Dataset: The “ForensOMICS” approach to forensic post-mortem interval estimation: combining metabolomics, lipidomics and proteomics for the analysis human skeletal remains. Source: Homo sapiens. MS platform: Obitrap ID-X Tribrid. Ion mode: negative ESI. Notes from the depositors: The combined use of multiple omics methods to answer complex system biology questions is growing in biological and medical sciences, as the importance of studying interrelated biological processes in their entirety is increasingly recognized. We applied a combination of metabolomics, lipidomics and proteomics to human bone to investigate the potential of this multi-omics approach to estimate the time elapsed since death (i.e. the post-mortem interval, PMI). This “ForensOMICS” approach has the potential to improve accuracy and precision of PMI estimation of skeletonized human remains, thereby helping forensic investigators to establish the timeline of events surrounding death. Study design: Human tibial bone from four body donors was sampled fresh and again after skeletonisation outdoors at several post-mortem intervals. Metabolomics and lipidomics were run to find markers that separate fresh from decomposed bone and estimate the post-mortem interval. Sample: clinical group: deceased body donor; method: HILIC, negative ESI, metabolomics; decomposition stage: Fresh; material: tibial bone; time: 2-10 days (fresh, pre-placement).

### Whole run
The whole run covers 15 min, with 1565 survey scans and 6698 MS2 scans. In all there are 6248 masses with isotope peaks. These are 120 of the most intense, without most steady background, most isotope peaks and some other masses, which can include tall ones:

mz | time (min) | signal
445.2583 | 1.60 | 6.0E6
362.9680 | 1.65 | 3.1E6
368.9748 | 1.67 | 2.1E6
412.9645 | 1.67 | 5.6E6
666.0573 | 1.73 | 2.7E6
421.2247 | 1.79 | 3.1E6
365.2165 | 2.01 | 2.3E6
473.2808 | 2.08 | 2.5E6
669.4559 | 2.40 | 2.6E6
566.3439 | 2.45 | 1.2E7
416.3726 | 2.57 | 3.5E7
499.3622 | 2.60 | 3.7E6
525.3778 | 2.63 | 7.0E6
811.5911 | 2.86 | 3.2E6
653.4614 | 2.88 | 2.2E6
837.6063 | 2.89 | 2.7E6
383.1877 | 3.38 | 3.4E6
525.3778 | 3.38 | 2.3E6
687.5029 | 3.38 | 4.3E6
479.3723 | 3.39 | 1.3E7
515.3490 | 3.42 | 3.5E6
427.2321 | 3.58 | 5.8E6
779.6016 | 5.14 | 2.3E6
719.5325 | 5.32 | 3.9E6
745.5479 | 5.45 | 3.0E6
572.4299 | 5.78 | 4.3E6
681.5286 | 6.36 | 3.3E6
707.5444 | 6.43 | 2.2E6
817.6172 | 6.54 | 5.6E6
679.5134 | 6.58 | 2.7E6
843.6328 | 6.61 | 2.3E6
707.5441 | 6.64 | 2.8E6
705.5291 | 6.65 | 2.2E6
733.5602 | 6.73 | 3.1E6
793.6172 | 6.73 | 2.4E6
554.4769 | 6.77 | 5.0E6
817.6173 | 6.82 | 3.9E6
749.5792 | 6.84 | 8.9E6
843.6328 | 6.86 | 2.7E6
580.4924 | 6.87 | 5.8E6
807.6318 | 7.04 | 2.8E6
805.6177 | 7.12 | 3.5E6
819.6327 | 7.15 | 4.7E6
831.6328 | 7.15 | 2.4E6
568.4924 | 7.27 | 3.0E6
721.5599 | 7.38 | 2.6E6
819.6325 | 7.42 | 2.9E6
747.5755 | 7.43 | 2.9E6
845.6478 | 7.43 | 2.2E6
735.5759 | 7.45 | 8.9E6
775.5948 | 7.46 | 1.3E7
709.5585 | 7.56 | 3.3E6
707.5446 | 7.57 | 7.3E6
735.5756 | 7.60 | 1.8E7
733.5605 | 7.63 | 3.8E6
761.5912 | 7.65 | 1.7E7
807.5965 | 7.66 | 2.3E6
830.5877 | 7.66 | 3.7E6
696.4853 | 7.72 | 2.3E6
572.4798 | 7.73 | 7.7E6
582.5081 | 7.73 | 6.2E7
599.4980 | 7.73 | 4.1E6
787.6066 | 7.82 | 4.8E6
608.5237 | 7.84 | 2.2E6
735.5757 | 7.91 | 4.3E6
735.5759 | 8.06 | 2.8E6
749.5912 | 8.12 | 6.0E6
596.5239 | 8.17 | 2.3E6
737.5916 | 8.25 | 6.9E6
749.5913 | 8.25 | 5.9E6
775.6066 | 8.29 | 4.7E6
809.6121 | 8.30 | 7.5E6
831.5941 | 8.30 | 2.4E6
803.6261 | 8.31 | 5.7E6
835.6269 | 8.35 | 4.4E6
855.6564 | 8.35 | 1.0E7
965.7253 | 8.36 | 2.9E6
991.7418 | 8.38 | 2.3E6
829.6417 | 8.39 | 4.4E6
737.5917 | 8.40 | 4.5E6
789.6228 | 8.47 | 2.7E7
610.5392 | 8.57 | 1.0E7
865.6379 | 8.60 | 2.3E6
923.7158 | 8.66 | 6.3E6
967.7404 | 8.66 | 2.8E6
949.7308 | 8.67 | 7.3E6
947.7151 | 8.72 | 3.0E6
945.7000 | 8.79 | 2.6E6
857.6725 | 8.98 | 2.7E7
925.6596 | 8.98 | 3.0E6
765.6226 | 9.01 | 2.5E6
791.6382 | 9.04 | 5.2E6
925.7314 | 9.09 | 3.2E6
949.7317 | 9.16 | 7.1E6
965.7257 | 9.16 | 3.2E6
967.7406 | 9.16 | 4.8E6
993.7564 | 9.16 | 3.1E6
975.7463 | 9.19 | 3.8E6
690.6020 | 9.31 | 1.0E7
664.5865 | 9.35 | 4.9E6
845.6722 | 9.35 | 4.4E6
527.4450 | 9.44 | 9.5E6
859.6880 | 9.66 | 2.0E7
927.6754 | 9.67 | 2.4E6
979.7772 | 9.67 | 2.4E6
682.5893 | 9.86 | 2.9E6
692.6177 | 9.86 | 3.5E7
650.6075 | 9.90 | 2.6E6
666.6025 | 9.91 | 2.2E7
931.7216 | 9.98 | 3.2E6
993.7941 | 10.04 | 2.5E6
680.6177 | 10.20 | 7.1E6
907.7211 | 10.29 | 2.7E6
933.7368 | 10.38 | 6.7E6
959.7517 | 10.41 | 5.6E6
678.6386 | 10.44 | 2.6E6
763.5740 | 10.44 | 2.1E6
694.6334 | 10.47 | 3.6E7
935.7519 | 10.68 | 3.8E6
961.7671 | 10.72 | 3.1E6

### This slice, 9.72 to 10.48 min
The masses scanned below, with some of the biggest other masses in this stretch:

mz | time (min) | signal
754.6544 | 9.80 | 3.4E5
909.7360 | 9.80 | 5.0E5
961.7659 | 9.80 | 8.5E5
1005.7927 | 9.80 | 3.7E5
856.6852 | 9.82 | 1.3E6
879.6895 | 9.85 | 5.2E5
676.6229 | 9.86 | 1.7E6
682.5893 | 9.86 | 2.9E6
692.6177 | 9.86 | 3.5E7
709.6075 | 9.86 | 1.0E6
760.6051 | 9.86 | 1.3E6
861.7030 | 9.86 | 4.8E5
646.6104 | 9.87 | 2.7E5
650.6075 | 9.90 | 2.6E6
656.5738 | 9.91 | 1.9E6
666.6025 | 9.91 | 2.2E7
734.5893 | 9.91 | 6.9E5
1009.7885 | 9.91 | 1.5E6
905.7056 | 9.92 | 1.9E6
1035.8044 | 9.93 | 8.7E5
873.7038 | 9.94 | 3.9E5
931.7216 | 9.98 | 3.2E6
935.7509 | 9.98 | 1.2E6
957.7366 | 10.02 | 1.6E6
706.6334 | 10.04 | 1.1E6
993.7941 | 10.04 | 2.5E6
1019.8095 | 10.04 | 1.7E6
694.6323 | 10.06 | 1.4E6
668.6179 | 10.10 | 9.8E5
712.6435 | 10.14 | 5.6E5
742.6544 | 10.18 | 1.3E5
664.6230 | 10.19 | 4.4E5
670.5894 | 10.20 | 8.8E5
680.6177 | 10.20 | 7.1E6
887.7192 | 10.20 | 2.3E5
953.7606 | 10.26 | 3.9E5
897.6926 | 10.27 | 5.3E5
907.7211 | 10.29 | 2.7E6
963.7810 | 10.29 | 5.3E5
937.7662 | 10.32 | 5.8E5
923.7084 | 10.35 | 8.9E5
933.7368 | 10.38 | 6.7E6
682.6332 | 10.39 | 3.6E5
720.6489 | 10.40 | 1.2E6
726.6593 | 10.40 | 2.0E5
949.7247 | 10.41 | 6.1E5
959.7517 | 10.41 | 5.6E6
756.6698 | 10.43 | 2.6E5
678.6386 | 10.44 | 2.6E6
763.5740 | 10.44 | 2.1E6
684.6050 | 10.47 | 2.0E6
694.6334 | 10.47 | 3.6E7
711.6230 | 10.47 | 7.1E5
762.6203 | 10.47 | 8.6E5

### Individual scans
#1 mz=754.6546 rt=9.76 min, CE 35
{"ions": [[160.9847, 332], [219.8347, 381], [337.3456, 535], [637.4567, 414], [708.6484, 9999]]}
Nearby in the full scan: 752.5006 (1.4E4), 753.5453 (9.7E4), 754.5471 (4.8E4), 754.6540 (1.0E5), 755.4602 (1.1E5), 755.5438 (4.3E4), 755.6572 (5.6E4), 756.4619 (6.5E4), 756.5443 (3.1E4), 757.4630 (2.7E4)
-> Ion formula C45H88NO7-; adduct and structure open.
Peak formulas, by exact mass: 337.3456 C23H45O- | 708.6484 C44H86NO5- loss of CH2O2

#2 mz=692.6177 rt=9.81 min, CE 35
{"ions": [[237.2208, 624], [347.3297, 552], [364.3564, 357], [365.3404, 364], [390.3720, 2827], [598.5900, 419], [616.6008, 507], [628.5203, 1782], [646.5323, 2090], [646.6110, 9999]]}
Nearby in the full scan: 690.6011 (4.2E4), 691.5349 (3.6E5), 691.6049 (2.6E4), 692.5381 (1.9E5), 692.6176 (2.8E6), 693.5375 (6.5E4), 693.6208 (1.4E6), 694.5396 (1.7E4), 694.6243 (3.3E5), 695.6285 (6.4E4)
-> Ion formula C43H82NO5-; adduct and structure open.
Peak formulas, by exact mass: 237.2208 C16H29O- | 347.3297 C24H43O- | 390.3720 C26H48NO- | 598.5900 C41H76NO- loss of C2H6O4 | 616.6008 C41H78NO2- loss of C2H4O3 | 646.6110 C42H80NO3- loss of CH2O2

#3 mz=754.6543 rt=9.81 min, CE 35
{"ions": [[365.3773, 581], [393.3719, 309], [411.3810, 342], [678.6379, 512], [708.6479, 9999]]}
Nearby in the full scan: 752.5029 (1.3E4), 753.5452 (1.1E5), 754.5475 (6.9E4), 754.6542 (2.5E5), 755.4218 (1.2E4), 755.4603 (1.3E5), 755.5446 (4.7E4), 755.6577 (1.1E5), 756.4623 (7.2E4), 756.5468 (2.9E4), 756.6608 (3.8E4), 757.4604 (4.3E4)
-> Tentative: Cer 44:1;O4 (C44H87NO5, [M+HCOO]-). Class: ceramide.
Peak formulas, by exact mass: 393.3719 C26H49O2- | 708.6479 C44H86NO5- loss of CH2O2

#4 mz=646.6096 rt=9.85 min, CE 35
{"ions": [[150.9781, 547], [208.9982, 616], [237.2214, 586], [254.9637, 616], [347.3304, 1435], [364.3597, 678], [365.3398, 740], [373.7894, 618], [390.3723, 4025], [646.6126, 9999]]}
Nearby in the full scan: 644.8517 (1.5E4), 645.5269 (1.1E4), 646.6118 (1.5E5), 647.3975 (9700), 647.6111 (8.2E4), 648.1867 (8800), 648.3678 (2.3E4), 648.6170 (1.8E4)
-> Appears at about the same time as scan 2, and the two masses fit one molecule, C42H81NO3, as [M+HCOO]- there and [M-H]- here. A weak lead: Cer 42:2;O2, C42H81NO3, [M-H]-. This scan alone may not settle the call.
Peak formulas, by exact mass: 237.2214 C16H29O- | 347.3304 C24H43O- | 365.3398 C24H45O2- | 390.3723 C26H48NO- | 646.6126 C42H80NO3- precursor

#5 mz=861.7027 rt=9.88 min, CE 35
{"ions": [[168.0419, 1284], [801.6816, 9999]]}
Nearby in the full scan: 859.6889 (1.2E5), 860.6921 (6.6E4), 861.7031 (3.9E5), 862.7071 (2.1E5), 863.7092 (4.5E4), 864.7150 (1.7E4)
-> [M+HCOO]- of SM 42:0;O2, C47H97N2O6P.
Peak formulas, by exact mass: 168.0419 C4H11NO4P- | 801.6816 C46H94N2O6P- loss of C2H4O2

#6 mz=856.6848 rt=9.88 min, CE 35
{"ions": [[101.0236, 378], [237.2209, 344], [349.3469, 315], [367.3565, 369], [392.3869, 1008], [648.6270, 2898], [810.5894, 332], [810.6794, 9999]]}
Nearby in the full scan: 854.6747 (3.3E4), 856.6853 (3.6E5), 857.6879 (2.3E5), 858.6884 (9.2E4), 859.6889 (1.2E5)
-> Ion formula C49H94NO10-; adduct and structure open. Class: Sphingolipids.
Peak formulas, by exact mass: 392.3869 C26H50NO- | 648.6270 C42H82NO3- | 810.6794 C48H92NO8- loss of CH2O2

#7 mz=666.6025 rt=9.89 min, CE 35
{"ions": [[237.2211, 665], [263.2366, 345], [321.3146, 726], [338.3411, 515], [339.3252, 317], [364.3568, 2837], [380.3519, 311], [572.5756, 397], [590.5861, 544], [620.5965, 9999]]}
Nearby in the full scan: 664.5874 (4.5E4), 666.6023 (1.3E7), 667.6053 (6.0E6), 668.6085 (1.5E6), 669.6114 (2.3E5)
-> Ion formula C41H80NO5-; adduct and structure open. Class: Sphingolipids.
Peak formulas, by exact mass: 237.2211 C16H29O- | 321.3146 C22H41O- | 338.3411 C22H44NO- | 364.3568 C24H46NO- | 590.5861 C39H76NO2- loss of C2H4O3 | 620.5965 C40H78NO3- loss of CH2O2

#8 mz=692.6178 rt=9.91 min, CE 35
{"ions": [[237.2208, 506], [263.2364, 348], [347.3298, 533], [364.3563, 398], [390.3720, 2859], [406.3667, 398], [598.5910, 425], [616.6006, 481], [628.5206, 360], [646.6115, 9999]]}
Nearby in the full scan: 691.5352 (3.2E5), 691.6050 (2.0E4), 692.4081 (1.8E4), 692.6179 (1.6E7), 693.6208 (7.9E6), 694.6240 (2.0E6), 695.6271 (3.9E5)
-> Elutes with scan 4, and together they fit one molecule, C42H81NO3, as [M-H]- there and [M+HCOO]- here. So this ion is probably C43H82NO5-.
Peak formulas, by exact mass: 237.2208 C16H29O- | 347.3298 C24H43O- | 390.3720 C26H48NO- | 598.5910 C41H76NO- loss of C2H6O4 | 616.6006 C41H78NO2- loss of C2H4O3 | 646.6115 C42H80NO3- loss of CH2O2

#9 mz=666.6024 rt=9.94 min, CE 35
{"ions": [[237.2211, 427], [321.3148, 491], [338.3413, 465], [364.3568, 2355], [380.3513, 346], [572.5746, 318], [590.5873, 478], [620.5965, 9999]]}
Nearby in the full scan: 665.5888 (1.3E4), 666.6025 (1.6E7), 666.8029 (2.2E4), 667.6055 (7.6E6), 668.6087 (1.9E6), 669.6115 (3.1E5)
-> Ion formula C41H80NO5-; adduct and structure open. Class: Sphingolipids.
Peak formulas, by exact mass: 237.2211 C16H29O- | 321.3148 C22H41O- | 338.3413 C22H44NO- | 364.3568 C24H46NO- | 620.5965 C40H78NO3- loss of CH2O2

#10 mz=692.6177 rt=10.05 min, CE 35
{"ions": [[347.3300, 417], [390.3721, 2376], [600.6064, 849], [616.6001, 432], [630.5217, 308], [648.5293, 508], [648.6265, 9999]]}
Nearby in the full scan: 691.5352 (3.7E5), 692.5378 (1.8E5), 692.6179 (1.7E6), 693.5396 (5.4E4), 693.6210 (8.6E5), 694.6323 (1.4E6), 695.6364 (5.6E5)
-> Appears at about the same time as scan 4, and together they fit one molecule, C42H81NO3, as [M-H]- there and [M+HCOO]- here. The ion is then C43H82NO5-.
Peak formulas, by exact mass: 347.3300 C24H43O- | 390.3721 C26H48NO- | 600.6064 C41H78NO- loss of C2H4O4 | 616.6001 C41H78NO2- loss of C2H4O3 | 648.6265 C42H82NO3- loss of CO2

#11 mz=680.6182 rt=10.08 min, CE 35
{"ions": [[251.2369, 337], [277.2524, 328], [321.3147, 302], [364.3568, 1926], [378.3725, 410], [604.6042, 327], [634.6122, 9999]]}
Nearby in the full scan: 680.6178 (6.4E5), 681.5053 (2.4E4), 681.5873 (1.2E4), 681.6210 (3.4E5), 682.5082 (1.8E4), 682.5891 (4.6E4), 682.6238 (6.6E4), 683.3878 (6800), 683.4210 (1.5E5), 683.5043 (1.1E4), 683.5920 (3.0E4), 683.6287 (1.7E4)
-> Ion formula C42H82NO5-; adduct and structure open. Class: Sphingolipids.
Peak formulas, by exact mass: 364.3568 C24H46NO- | 378.3725 C25H48NO- | 634.6122 C41H80NO3- loss of CH2O2

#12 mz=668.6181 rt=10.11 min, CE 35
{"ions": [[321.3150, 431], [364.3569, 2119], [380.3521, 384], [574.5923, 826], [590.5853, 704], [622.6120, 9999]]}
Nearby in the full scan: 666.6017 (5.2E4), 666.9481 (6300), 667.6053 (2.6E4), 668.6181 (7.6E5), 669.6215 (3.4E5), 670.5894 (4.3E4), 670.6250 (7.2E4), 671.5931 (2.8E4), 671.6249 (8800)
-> Ion formula C41H82NO5-; adduct and structure open. Class: Sphingolipids.
Peak formulas, by exact mass: 321.3150 C22H41O- | 364.3569 C24H46NO- | 590.5853 C39H76NO2- loss of C2H6O3 | 622.6120 C40H80NO3- loss of CH2O2

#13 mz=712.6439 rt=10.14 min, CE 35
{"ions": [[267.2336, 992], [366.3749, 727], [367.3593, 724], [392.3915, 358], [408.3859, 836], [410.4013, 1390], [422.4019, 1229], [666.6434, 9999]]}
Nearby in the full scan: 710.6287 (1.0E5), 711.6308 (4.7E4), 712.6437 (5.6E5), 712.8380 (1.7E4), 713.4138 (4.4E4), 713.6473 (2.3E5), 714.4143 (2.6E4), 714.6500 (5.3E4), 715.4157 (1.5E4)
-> Best ion formula, uncertain: C43H86NO6-. Another ion of the same compound would help confirm this.

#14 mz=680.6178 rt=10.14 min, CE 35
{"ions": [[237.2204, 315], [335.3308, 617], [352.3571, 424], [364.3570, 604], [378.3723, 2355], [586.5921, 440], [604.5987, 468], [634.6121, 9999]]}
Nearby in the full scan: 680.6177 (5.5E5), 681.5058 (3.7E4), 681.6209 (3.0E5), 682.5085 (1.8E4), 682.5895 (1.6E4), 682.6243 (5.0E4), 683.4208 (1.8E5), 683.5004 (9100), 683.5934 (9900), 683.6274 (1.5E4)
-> Ion formula C42H82NO5-; adduct and structure open. Class: Sphingolipids.
Peak formulas, by exact mass: 335.3308 C23H43O- | 352.3571 C23H46NO- | 364.3570 C24H46NO- | 378.3723 C25H48NO- | 604.5987 C40H78NO2- loss of C2H4O3 | 634.6121 C41H80NO3- loss of CH2O2

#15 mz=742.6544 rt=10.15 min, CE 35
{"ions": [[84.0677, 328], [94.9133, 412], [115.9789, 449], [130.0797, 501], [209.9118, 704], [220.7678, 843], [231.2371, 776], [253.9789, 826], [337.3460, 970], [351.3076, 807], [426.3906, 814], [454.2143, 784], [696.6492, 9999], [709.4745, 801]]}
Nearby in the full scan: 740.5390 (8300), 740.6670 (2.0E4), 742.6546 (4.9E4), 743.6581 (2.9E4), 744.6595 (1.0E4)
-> Ion formula C44H88NO7-; adduct and structure open. Class: Sphingolipids.
Peak formulas, by exact mass: 337.3460 C23H45O- | 696.6492 C43H86NO5- loss of CH2O2

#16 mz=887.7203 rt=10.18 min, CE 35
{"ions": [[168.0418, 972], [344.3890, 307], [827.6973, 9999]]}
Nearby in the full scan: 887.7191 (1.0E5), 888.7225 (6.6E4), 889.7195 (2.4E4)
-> Level 3: SM 44:1;O2 | C49H99N2O6P | [M+HCOO]-.
Peak formulas, by exact mass: 168.0418 C4H11NO4P- | 827.6973 C48H96N2O6P- loss of C2H4O2

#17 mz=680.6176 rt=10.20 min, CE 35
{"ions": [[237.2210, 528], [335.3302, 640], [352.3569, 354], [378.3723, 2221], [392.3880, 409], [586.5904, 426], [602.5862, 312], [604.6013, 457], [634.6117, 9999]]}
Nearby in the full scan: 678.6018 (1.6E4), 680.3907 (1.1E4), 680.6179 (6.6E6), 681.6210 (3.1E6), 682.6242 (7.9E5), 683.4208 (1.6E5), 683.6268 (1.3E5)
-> Ion formula C42H82NO5-; adduct and structure open. Class: Sphingolipids.
Peak formulas, by exact mass: 237.2210 C16H29O- | 335.3302 C23H43O- | 378.3723 C25H48NO- | 392.3880 C26H50NO- | 586.5904 C40H76NO- loss of C2H6O4 | 604.6013 C40H78NO2- loss of C2H4O3 | 634.6117 C41H80NO3- loss of CH2O2

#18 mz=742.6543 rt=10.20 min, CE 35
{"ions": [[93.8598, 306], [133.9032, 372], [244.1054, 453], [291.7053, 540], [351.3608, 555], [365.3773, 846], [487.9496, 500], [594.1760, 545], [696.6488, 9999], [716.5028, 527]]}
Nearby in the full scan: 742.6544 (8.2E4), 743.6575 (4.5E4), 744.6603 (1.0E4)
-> Ion formula C44H88NO7-; adduct and structure open. Class: Sphingolipids.
Peak formulas, by exact mass: 351.3608 C24H47O- | 365.3773 C25H49O- | 696.6488 C43H86NO5- loss of CH2O2

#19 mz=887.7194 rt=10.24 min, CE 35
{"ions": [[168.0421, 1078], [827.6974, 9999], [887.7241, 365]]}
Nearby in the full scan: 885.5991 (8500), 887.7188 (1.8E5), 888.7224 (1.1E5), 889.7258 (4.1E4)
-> Lipid: SM 44:1;O2 (C49H99N2O6P, [M+HCOO]-). Only the total of carbons and double bonds is known.
Peak formulas, by exact mass: 168.0421 C4H11NO4P- | 827.6974 C48H96N2O6P- loss of C2H4O2 | 887.7241 C50H100N2O8P- precursor

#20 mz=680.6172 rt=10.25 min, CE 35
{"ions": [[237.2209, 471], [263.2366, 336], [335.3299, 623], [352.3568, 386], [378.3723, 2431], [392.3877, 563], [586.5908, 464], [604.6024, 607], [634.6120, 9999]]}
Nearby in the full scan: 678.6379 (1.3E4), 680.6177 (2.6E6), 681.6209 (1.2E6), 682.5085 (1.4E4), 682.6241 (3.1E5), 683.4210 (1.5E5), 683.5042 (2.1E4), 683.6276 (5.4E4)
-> Ion formula C42H82NO5-; adduct and structure open.
Peak formulas, by exact mass: 237.2209 C16H29O- | 335.3299 C23H43O- | 378.3723 C25H48NO- | 392.3877 C26H50NO- | 586.5908 C40H76NO- loss of C2H6O4 | 604.6024 C40H78NO2- loss of C2H4O3 | 634.6120 C41H80NO3- loss of CH2O2

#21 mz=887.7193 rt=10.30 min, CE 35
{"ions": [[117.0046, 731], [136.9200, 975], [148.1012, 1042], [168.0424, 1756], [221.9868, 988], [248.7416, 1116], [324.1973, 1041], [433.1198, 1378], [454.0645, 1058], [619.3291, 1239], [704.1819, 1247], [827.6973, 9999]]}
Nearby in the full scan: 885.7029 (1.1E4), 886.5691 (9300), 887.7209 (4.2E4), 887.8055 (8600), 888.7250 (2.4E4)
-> Fragments are those of a sphingomyelin. Mass fits SM 44:1;O2, C49H99N2O6P, as [M+HCOO]-. Only the total of carbons and double bonds is known.
Peak formulas, by exact mass: 168.0424 C4H11NO4P- | 827.6973 C48H96N2O6P- loss of C2H4O2

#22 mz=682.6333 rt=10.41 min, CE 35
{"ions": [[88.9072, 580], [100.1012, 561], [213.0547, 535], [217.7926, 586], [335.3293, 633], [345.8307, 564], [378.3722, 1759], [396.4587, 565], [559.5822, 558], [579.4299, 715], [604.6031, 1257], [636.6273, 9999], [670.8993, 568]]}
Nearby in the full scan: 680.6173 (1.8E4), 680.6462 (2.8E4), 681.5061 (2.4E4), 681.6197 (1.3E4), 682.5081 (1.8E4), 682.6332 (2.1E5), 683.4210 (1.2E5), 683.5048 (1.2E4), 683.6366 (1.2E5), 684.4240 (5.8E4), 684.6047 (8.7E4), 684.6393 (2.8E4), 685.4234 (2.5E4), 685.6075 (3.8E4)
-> Ion formula C42H84NO5-; adduct and structure open. Class: Sphingolipids.
Peak formulas, by exact mass: 335.3293 C23H43O- | 378.3722 C25H48NO- | 636.6273 C41H82NO3- loss of CH2O2

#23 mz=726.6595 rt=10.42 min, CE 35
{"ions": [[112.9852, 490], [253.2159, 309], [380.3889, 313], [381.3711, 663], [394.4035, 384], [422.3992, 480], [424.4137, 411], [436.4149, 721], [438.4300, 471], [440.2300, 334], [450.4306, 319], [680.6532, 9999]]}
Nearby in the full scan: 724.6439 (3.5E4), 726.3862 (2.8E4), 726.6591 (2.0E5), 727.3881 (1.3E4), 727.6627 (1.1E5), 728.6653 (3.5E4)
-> Ion formula C44H88NO6-; adduct and structure open. Class: Sphingolipids.
Peak formulas, by exact mass: 381.3711 C25H49O2- | 422.3992 C27H52NO2- | 424.4137 C27H54NO2- | 436.4149 C28H54NO2- | 438.4300 C28H56NO2- | 680.6532 C43H86NO4- loss of CH2O2

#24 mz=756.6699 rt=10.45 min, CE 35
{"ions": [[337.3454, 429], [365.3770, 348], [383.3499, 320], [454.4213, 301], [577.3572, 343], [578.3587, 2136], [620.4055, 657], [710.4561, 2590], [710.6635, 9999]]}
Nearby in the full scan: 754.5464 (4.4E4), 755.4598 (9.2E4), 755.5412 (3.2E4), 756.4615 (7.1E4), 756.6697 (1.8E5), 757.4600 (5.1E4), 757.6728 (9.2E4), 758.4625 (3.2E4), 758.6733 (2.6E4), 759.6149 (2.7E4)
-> Ion formula C45H90NO7-; adduct and structure open. Class: Sphingolipids. This scan alone may not settle the call.
Peak formulas, by exact mass: 337.3454 C23H45O- | 710.6635 C44H88NO5- loss of CH2O2

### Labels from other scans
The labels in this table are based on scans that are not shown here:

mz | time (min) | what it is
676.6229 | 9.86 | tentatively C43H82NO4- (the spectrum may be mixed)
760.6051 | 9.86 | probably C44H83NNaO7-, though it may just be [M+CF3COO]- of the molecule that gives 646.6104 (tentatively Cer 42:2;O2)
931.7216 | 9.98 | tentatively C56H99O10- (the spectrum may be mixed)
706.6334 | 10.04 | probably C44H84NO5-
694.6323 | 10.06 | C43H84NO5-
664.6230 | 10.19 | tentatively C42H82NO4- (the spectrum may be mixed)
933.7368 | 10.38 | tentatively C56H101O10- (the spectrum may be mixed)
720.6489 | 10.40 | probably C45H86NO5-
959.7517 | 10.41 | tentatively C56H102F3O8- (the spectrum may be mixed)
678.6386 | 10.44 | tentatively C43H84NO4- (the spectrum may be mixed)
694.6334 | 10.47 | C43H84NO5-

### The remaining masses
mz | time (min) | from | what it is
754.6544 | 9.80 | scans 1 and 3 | tentatively Cer 44:1;O4 or an isomer, C44H87NO5 [M+HCOO]-
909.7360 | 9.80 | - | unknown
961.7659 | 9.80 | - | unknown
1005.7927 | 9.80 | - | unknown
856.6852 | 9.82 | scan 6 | C49H94NO10-
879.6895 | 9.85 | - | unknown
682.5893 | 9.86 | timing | probably [M+Cl]- of the molecule that gives 646.6104 (tentatively Cer 42:2;O2)
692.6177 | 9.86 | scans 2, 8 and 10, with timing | probably [M+HCOO]- of the molecule that gives 646.6104 (tentatively Cer 42:2;O2)
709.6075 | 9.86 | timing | probably [M+NO3]- of the molecule that gives 646.6104 (tentatively Cer 42:2;O2)
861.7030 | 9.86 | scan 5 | SM 42:0;O2, C47H97N2O6P [M+HCOO]-
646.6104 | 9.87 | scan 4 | tentatively Cer 42:2;O2, C42H81NO3 [M-H]-
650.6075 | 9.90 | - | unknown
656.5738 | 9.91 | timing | probably [M+Cl]- of the molecule that gives 666.6025 (C40H79NO3)
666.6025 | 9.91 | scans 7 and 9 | C41H80NO5-, which with 656.5738 and 734.5893 fits [M+HCOO]- of C40H79NO3
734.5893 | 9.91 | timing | probably [M+HCOO+HCOONa]- of the molecule that gives 666.6025 (C40H79NO3)
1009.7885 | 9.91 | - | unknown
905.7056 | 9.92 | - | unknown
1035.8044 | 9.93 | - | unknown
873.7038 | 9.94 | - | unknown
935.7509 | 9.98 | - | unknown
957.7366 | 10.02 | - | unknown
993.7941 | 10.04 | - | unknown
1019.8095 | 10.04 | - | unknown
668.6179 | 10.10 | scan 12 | C41H82NO5-
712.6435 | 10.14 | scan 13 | tentatively C43H86NO6-
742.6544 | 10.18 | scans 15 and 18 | C44H88NO7-
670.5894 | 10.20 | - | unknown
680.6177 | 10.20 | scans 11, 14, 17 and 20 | C42H82NO5-
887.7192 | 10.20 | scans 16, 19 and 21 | SM 44:1;O2, C49H99N2O6P [M+HCOO]-
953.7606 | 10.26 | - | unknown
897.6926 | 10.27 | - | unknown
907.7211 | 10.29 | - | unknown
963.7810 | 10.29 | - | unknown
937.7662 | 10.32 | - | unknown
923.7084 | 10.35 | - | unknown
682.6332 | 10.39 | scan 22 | C42H84NO5-
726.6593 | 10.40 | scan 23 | C44H88NO6-
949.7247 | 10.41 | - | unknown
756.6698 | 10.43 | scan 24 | probably C45H90NO7-
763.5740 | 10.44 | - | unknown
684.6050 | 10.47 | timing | probably [M+Cl]- of the molecule that gives 694.6334 (C42H83NO3)
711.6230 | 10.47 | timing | probably [M+NO3]- of the molecule that gives 694.6334 (C42H83NO3)
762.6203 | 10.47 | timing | probably [M+HCOO+HCOONa]- of the molecule that gives 694.6334 (C42H83NO3)

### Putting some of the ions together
- At 9.87 min, 4 masses probably come from one molecule, tentatively Cer 42:2;O2 (C42H81NO3): 646.6104 [M-H]-, 692.6177 [M+HCOO]-, 682.5893 [M+Cl]- and 709.6075 [M+NO3]-.
- At 9.91 min, 3 masses probably come from one molecule, C40H79NO3: 666.6025 [M+HCOO]-, 656.5738 [M+Cl]- and 734.5893 [M+HCOO+HCOONa]-.
- At 10.47 min, 4 masses probably come from one molecule, C42H83NO3: 694.6334 [M+HCOO]-, 684.6050 [M+Cl]-, 711.6230 [M+NO3]- and 762.6203 [M+HCOO+HCOONa]-.